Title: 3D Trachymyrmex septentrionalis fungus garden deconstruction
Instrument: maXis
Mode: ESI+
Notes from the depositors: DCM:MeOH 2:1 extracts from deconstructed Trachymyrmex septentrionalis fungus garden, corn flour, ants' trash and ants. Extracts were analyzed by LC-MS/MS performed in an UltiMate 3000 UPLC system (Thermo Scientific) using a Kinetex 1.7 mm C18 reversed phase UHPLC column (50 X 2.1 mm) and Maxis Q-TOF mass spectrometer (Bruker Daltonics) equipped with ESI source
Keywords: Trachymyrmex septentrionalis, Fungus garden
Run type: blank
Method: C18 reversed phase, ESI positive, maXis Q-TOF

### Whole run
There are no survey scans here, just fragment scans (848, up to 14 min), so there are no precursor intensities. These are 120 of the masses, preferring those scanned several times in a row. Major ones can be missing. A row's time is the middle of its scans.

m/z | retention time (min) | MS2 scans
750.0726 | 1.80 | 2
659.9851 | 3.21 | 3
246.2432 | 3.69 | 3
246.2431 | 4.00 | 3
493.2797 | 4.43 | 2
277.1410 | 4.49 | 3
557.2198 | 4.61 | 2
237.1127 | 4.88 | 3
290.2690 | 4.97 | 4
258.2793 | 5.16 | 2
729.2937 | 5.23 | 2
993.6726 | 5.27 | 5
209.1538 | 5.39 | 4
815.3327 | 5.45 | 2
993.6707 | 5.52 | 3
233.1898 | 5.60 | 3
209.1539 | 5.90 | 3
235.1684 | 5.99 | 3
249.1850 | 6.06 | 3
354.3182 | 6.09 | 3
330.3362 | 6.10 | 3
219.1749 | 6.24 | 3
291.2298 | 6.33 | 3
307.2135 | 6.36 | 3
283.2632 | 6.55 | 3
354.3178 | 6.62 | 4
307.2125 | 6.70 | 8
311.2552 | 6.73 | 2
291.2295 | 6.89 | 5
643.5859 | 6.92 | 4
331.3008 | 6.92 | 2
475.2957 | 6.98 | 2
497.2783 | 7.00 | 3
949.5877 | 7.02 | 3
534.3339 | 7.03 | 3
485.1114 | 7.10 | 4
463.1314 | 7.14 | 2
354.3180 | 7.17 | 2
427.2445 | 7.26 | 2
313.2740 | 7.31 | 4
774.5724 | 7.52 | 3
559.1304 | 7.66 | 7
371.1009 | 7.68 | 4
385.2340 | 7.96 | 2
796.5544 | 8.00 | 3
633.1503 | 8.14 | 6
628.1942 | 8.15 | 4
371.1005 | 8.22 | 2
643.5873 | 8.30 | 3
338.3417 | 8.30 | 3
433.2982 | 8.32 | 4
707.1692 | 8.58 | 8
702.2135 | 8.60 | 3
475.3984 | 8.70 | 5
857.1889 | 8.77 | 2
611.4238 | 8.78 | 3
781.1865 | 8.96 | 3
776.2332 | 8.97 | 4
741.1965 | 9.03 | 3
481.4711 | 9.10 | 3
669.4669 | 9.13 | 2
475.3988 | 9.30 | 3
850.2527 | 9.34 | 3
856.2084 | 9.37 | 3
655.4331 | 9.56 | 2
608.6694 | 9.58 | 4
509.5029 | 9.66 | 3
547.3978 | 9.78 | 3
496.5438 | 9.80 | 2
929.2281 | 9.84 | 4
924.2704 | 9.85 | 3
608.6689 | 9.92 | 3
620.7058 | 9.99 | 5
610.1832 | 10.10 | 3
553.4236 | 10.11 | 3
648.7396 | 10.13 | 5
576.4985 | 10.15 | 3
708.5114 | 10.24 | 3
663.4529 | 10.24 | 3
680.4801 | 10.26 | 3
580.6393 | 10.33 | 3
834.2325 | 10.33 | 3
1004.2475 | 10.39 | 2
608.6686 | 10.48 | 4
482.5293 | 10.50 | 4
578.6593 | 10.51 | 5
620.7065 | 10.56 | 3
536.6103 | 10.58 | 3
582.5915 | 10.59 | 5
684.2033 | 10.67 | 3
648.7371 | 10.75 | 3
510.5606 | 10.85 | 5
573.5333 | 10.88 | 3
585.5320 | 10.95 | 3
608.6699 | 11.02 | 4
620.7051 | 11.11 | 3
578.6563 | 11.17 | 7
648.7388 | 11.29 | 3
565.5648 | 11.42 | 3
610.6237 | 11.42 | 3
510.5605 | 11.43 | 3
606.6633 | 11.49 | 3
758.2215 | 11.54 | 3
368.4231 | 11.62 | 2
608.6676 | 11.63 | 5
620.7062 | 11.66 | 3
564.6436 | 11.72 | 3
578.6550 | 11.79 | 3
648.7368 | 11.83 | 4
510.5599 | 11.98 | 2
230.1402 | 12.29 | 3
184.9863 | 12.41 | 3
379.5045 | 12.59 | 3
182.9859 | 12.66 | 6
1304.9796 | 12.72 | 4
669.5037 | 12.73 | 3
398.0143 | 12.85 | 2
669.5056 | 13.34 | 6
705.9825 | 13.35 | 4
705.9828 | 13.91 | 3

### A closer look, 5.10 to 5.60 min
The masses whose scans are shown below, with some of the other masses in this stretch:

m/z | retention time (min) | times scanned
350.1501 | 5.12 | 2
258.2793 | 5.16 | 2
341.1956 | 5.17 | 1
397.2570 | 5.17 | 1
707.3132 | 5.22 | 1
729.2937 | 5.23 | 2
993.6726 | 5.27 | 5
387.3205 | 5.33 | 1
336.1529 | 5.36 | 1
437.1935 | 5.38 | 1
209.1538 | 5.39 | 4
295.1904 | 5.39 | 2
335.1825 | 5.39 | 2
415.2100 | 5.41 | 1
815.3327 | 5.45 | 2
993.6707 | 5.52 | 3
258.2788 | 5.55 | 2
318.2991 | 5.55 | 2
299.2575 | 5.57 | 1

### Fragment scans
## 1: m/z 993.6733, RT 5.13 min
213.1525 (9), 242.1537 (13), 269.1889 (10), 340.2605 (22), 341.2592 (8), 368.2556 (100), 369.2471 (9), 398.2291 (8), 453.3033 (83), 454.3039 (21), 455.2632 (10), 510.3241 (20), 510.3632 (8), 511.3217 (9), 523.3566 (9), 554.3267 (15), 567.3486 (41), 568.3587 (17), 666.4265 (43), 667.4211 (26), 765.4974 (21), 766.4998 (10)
Likely formula C49H88N10O11 ([M+H]+, ion C49H89N10O11+).
Fragment ions: 242.1537 C16H20NO+ | 340.2605 C18H34N3O3+ | 341.2592 C22H33N2O+

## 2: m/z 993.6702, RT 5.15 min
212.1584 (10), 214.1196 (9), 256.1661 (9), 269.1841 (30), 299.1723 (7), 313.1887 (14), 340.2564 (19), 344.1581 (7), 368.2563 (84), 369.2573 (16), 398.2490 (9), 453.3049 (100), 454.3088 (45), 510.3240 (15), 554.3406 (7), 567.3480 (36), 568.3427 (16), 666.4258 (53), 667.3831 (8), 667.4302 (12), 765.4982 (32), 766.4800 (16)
Likely formula C49H88N10O11 ([M+H]+, ion C49H89N10O11+).
Fragment ions: 214.1196 C9H16N3O3+ | 256.1661 C12H22N3O3+ | 666.4258 C36H60NO10+ | 766.4800 C36H64N9O9+

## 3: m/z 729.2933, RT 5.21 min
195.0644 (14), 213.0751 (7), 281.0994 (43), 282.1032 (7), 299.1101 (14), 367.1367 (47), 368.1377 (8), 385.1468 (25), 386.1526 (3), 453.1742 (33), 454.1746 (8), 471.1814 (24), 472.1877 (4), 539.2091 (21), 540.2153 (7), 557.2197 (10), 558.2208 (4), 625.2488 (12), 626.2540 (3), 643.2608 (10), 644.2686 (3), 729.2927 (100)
Likely formula C32H50O17 ([M+Na]+, ion C32H50NaO17+). Likely class: Carboxylic acids and derivatives.
Fragment ions: 195.0644 C8H12NaO4+ | 281.0994 C12H18NaO6+ | 299.1101 C12H20NaO7+ | 539.2091 C24H36NaO12+ | 557.2197 C24H38NaO13+ | 729.2927 C32H50NaO17+ (precursor)
Possible structures for C32H50O17 [M+Na]+ (probability): CC(O)CC(=O)OC(C)CC(=O)OC(C)CC(=O)OC(C)CC(=O)OC(C)CC(=O)OC(C)CC(=O)OC(C)CC(=O)OC(C)CC(=O)O (in silico), p=0.23 | something else, p=0.77

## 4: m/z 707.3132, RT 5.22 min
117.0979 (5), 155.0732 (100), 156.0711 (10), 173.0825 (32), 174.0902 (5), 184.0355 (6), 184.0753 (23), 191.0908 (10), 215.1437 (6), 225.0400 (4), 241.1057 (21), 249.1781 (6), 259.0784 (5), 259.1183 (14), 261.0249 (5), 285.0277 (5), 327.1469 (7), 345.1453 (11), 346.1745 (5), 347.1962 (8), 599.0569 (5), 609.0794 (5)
Appears at about the same time as scan 3, and the two masses fit one molecule, C32H50O17, as [M+Na]+ there and [M+H]+ here. The ion is then C32H51O17+.

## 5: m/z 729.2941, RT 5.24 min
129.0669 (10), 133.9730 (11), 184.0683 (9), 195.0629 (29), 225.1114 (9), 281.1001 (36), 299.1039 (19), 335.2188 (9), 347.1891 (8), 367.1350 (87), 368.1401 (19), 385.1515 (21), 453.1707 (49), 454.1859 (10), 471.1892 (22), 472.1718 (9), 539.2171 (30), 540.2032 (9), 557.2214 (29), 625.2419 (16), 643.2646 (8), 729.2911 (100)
Likely formula C32H50O17 ([M+Na]+, ion C32H50NaO17+). This scan alone may not settle the call.
Fragment ions: 195.0629 C8H12NaO4+ | 281.1001 C12H18NaO6+ | 335.2188 C18H32NaO4+ | 367.1350 C25H19O3+ | 385.1515 C18H25O9+ | 454.1859 C22H30O10+• | 471.1892 C22H31O11+ | 643.2646 C30H43O15+ | 729.2911 C32H50NaO17+ (precursor)
Possible structures for C32H50O17 [M+Na]+ (probability): CC(O)CC(=O)OC(C)CC(=O)OC(C)CC(=O)OC(C)CC(=O)OC(C)CC(=O)OC(C)CC(=O)OC(C)CC(=O)OC(C)CC(=O)O (in silico), p=0.21 | something else, p=0.79

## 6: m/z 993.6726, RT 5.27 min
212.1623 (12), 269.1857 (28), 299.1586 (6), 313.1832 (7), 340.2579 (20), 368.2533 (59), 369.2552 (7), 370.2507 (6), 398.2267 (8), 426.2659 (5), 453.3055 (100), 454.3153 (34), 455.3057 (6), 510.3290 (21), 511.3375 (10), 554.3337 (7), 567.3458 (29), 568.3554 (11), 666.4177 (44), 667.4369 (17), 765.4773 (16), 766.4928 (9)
Likely formula C49H88N10O11 ([M+H]+, ion C49H89N10O11+).
Fragment ions: 212.1623 C8H18N7+ | 313.1832 C9H25N6O6+ | 370.2507 C22H32N3O2+ | 765.4773 C38H65N6O10+

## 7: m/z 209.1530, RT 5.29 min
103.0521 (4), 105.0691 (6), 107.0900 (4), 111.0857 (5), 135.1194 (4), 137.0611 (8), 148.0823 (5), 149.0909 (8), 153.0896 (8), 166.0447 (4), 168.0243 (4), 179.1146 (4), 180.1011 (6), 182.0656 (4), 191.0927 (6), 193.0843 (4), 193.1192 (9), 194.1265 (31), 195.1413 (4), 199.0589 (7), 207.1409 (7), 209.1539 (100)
Best ion formula, uncertain: C13H21O2+.

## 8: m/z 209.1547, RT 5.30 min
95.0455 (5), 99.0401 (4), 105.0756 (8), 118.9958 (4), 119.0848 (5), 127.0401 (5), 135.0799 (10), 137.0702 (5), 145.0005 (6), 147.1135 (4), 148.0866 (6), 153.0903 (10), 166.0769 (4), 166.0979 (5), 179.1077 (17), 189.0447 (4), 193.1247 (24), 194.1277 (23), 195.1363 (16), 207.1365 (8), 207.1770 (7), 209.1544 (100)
Best ion formula, uncertain: C13H21O2+. This scan alone may not settle the call.

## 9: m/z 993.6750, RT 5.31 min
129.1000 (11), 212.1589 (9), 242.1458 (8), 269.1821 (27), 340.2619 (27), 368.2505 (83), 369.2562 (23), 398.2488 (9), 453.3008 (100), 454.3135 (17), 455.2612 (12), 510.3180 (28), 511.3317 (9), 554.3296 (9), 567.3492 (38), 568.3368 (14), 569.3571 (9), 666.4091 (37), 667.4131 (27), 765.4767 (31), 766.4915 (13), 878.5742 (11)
Likely formula C49H88N10O11 ([M+H]+, ion C49H89N10O11+).
Fragment ions: 242.1458 C6H20N5O5+ | 269.1821 C9H25N4O5+ | 340.2619 C18H34N3O3+ | 765.4767 C38H65N6O10+ | 766.4915 C40H68N3O11+

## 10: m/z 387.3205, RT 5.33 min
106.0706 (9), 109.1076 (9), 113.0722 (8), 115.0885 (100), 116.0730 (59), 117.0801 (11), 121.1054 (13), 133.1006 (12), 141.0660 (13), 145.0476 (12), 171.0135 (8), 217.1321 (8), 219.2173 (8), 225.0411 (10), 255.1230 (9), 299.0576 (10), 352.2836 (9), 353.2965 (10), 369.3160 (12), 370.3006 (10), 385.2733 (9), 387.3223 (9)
By mass alone: 141.0660 C6H9N2O2+, 113.0722 C5H9N2O+.

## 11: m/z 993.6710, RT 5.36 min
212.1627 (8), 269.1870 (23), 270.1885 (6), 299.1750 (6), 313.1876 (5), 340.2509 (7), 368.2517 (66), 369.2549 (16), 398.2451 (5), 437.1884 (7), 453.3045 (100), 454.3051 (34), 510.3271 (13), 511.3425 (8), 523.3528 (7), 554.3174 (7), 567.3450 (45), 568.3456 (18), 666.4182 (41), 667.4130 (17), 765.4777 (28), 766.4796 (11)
Likely formula C49H88N10O11 ([M+H]+, ion C49H89N10O11+).
Fragment ions: 212.1627 C8H18N7+ | 269.1870 C14H25N2O3+ | 765.4777 C38H65N6O10+

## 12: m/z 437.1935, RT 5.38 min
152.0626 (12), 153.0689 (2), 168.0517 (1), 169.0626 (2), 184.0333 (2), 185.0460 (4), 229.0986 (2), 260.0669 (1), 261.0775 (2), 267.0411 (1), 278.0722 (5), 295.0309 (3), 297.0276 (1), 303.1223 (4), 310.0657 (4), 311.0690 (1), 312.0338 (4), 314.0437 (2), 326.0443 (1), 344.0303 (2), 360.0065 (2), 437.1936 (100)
Best ion formula, uncertain: C24H30NaO6+. Another ion of the same compound would help confirm this.

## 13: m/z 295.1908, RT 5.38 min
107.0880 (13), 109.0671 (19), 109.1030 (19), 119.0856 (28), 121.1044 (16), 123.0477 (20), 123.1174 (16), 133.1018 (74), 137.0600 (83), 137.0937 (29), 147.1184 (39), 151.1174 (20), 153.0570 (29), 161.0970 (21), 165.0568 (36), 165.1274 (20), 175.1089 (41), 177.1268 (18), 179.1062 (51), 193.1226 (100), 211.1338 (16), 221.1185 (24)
Ion formula C17H27O4+; adduct and structure open.
Fragment ions: 119.0856 C9H11+ | 123.1174 C9H15+ | 133.1018 C10H13+ | 137.0600 C8H9O2+ | 147.1184 C11H15+ | 161.0970 C11H13O+ | 165.1274 C11H17O+ | 177.1268 C12H17O+ | 179.1062 C11H15O2+ | 193.1226 C12H17O2+ | 211.1338 C12H19O3+ loss of C5H8O | 221.1185 C13H17O3+ loss of C4H10O

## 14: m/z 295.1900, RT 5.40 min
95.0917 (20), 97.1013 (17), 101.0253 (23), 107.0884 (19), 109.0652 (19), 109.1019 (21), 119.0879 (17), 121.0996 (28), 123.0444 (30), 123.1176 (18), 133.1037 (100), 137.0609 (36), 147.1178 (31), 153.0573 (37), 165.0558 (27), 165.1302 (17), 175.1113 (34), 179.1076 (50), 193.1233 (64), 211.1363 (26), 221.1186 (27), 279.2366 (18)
Ion formula C17H27O4+; adduct and structure open.
Fragment ions: 97.1013 C7H13+ | 109.0652 C7H9O+ | 109.1019 C8H13+ | 123.0444 C7H7O2+ | 123.1176 C9H15+ | 137.0609 C8H9O2+ | 147.1178 C11H15+ | 165.0558 C9H9O3+ | 175.1113 C12H15O+ | 179.1076 C11H15O2+ | 193.1233 C12H17O2+ | 221.1186 C13H17O3+ loss of C4H10O

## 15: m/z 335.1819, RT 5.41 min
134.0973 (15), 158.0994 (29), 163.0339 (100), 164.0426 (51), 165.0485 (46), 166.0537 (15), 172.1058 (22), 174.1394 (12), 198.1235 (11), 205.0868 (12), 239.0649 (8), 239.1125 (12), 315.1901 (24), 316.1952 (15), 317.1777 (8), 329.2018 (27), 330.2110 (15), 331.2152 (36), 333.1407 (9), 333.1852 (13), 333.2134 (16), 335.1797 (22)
By mass alone: 134.0973 C9H12N+.

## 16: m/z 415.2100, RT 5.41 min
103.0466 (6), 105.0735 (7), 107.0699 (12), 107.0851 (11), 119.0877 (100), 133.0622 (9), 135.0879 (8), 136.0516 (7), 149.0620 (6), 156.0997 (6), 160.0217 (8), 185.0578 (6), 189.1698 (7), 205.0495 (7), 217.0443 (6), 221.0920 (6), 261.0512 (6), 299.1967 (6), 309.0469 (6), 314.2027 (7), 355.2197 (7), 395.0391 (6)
Best ion formula, uncertain: C24H31O6+. Much of the strong signal is not assigned to this ion.

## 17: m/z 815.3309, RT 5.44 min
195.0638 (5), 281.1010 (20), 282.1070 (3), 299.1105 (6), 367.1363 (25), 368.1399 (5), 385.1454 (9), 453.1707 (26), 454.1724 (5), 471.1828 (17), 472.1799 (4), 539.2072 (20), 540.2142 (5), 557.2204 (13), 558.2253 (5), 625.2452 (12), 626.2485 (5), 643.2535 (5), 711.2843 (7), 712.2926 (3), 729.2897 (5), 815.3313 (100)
Ion formula C36H56NaO19+; adduct and structure open.
Fragment ions: 195.0638 C8H12NaO4+ | 281.1010 C12H18NaO6+ | 299.1105 C12H20NaO7+ | 385.1454 C25H21O4+ | 471.1828 C20H32NaO11+ | 557.2204 C24H38NaO13+ | 625.2452 C28H42NaO14+ | 815.3313 C36H56NaO19+ (precursor)

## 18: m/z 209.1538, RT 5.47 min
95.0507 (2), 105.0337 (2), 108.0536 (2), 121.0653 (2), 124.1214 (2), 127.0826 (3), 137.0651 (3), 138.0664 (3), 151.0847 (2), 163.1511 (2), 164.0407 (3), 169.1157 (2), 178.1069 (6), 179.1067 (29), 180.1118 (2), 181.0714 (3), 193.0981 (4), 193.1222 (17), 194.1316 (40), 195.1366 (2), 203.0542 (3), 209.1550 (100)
Likely formula C13H20O2 ([M+H]+, ion C13H21O2+). This scan alone may not settle the call.
Fragment ions: 105.0337 C7H5O+ | 121.0653 C8H9O+ loss of C5H12O | 179.1067 C11H15O2+ loss of C2H6 | 193.1222 C12H17O2+ loss of CH4 | 194.1316 C12H18O2+• | 209.1550 C13H21O2+ (precursor)

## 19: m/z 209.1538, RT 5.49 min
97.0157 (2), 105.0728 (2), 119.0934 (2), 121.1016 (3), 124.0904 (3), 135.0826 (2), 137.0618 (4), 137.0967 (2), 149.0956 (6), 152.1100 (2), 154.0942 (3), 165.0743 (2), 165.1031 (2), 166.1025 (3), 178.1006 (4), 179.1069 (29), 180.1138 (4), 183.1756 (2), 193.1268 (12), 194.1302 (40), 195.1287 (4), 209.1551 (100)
Likely formula C13H20O2 ([M+H]+, ion C13H21O2+). This scan alone may not settle the call.
Fragment ions: 121.1016 C9H13+ loss of C4H8O2 | 137.0967 C9H13O+ loss of C4H8O | 149.0956 C10H13O+ loss of C3H8O | 179.1069 C11H15O2+ loss of C2H6 | 194.1302 C12H18O2+• | 209.1551 C13H21O2+ (precursor)

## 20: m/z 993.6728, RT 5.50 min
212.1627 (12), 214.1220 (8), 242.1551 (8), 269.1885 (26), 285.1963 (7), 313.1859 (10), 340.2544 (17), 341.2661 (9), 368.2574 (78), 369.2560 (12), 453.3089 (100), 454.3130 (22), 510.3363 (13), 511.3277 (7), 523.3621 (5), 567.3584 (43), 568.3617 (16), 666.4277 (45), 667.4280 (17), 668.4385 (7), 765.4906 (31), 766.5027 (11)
Likely formula C49H88N10O11 ([M+H]+, ion C49H89N10O11+).
Fragment ions: 212.1627 C8H18N7+ | 242.1551 C16H20NO+ | 269.1885 C14H25N2O3+ | 285.1963 C18H25N2O+ | 341.2661 C16H33N6O2+

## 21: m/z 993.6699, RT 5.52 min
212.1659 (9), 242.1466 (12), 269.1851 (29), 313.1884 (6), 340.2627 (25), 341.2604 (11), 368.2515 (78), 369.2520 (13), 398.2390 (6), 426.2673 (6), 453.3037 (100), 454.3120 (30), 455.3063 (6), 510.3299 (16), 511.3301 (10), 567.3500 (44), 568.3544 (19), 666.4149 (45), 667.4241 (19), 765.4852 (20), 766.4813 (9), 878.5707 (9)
Likely formula C49H88N10O11 ([M+H]+, ion C49H89N10O11+).
Fragment ions: 212.1659 C12H22NO2+ | 341.2604 C22H33N2O+ | 666.4149 C27H56N9O10+ | 766.4813 C36H64N9O9+ | 878.5707 C43H76N9O10+

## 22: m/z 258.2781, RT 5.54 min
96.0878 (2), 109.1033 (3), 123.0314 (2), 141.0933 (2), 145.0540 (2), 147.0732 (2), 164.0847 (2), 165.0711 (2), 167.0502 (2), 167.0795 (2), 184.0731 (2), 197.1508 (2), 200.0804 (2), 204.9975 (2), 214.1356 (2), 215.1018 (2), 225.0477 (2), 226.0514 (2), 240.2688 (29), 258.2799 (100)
Best ion formula, uncertain: C16H36NO+.
Fragment ions: 240.2688 C16H34N+ loss of H2O | 258.2799 C16H36NO+ (precursor)
Possible structures for C16H35NO [M+H]+ (probability): 16-aminohexadecan-1-ol, NCCCCCCCCCCCCCCCCO, p=0.17 | 1-aminohexadecan-2-ol, CCCCCCCCCCCCCCC(O)CN, p=0.04 | something else, p=0.79

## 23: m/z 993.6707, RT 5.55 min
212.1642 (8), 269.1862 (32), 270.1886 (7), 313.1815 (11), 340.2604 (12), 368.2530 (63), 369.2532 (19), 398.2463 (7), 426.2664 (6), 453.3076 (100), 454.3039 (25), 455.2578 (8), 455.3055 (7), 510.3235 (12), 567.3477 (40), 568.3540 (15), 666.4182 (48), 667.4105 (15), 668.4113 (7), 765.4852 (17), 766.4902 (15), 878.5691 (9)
Likely formula C49H88N10O11 ([M+H]+, ion C49H89N10O11+).
Fragment ions: 269.1862 C14H25N2O3+ | 313.1815 C20H25O3+ | 340.2604 C18H34N3O3+ | 766.4902 C40H68N3O11+ | 878.5691 C43H76N9O10+

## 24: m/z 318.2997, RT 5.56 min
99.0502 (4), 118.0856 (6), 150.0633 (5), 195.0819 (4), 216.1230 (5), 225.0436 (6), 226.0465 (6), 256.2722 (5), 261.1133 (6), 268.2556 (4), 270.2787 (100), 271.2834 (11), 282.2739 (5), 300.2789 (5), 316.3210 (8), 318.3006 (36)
Ion formula C18H40NO3+; adduct and structure open.
Fragment ions: 118.0856 C5H12NO2+ | 270.2787 C17H36NO+ loss of CH4O2 | 318.3006 C18H40NO3+ (precursor)
Possible structures for C18H36O3 [M+NH4]+ (probability): 10(S)-Hydroxyoctadecanoic acid, CCCCCCCCC(O)CCCCCCCCC(=O)O, p=0.07 | 8-hydroxyoctadecanoic acid, CCCCCCCCCCC(O)CCCCCCC(=O)O, p=0.05 | something else, p=0.88

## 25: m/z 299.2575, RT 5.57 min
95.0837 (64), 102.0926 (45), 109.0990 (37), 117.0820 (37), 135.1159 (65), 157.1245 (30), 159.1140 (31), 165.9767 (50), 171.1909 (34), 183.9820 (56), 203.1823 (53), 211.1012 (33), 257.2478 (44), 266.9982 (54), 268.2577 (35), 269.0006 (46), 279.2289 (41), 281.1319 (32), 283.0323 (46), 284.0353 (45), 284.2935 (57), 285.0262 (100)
Best ion formula, uncertain: C18H35O3+. Much of the strong signal is not assigned to this ion.

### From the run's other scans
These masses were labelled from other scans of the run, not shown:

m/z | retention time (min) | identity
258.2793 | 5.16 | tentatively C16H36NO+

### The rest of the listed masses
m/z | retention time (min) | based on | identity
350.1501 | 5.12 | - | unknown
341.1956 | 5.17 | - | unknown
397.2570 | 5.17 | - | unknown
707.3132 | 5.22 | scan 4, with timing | probably [M+H]+ of the molecule that gives 729.2937 (C32H50O17)
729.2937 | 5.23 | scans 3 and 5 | probably C32H50O17 [M+Na]+
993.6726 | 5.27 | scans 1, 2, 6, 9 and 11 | probably C49H88N10O11 [M+H]+
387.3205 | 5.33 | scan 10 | unknown
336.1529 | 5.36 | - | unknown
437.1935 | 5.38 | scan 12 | tentatively C24H30NaO6+
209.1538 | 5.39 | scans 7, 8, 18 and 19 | probably C13H20O2 [M+H]+
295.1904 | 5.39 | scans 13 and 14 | C17H27O4+
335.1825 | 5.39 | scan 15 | unknown
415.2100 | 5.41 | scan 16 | tentatively C24H31O6+ (the spectrum may be mixed)
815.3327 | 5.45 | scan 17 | C36H56NaO19+
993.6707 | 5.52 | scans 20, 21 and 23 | probably C49H88N10O11 [M+H]+
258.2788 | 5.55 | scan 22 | tentatively C16H36NO+
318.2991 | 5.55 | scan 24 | C18H40NO3+
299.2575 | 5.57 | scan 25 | tentatively C18H35O3+ (the spectrum may be mixed)

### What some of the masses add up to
- At 5.23 min, 2 masses probably come from one molecule, C32H50O17: 729.2937 [M+Na]+ and 707.3132 [M+H]+.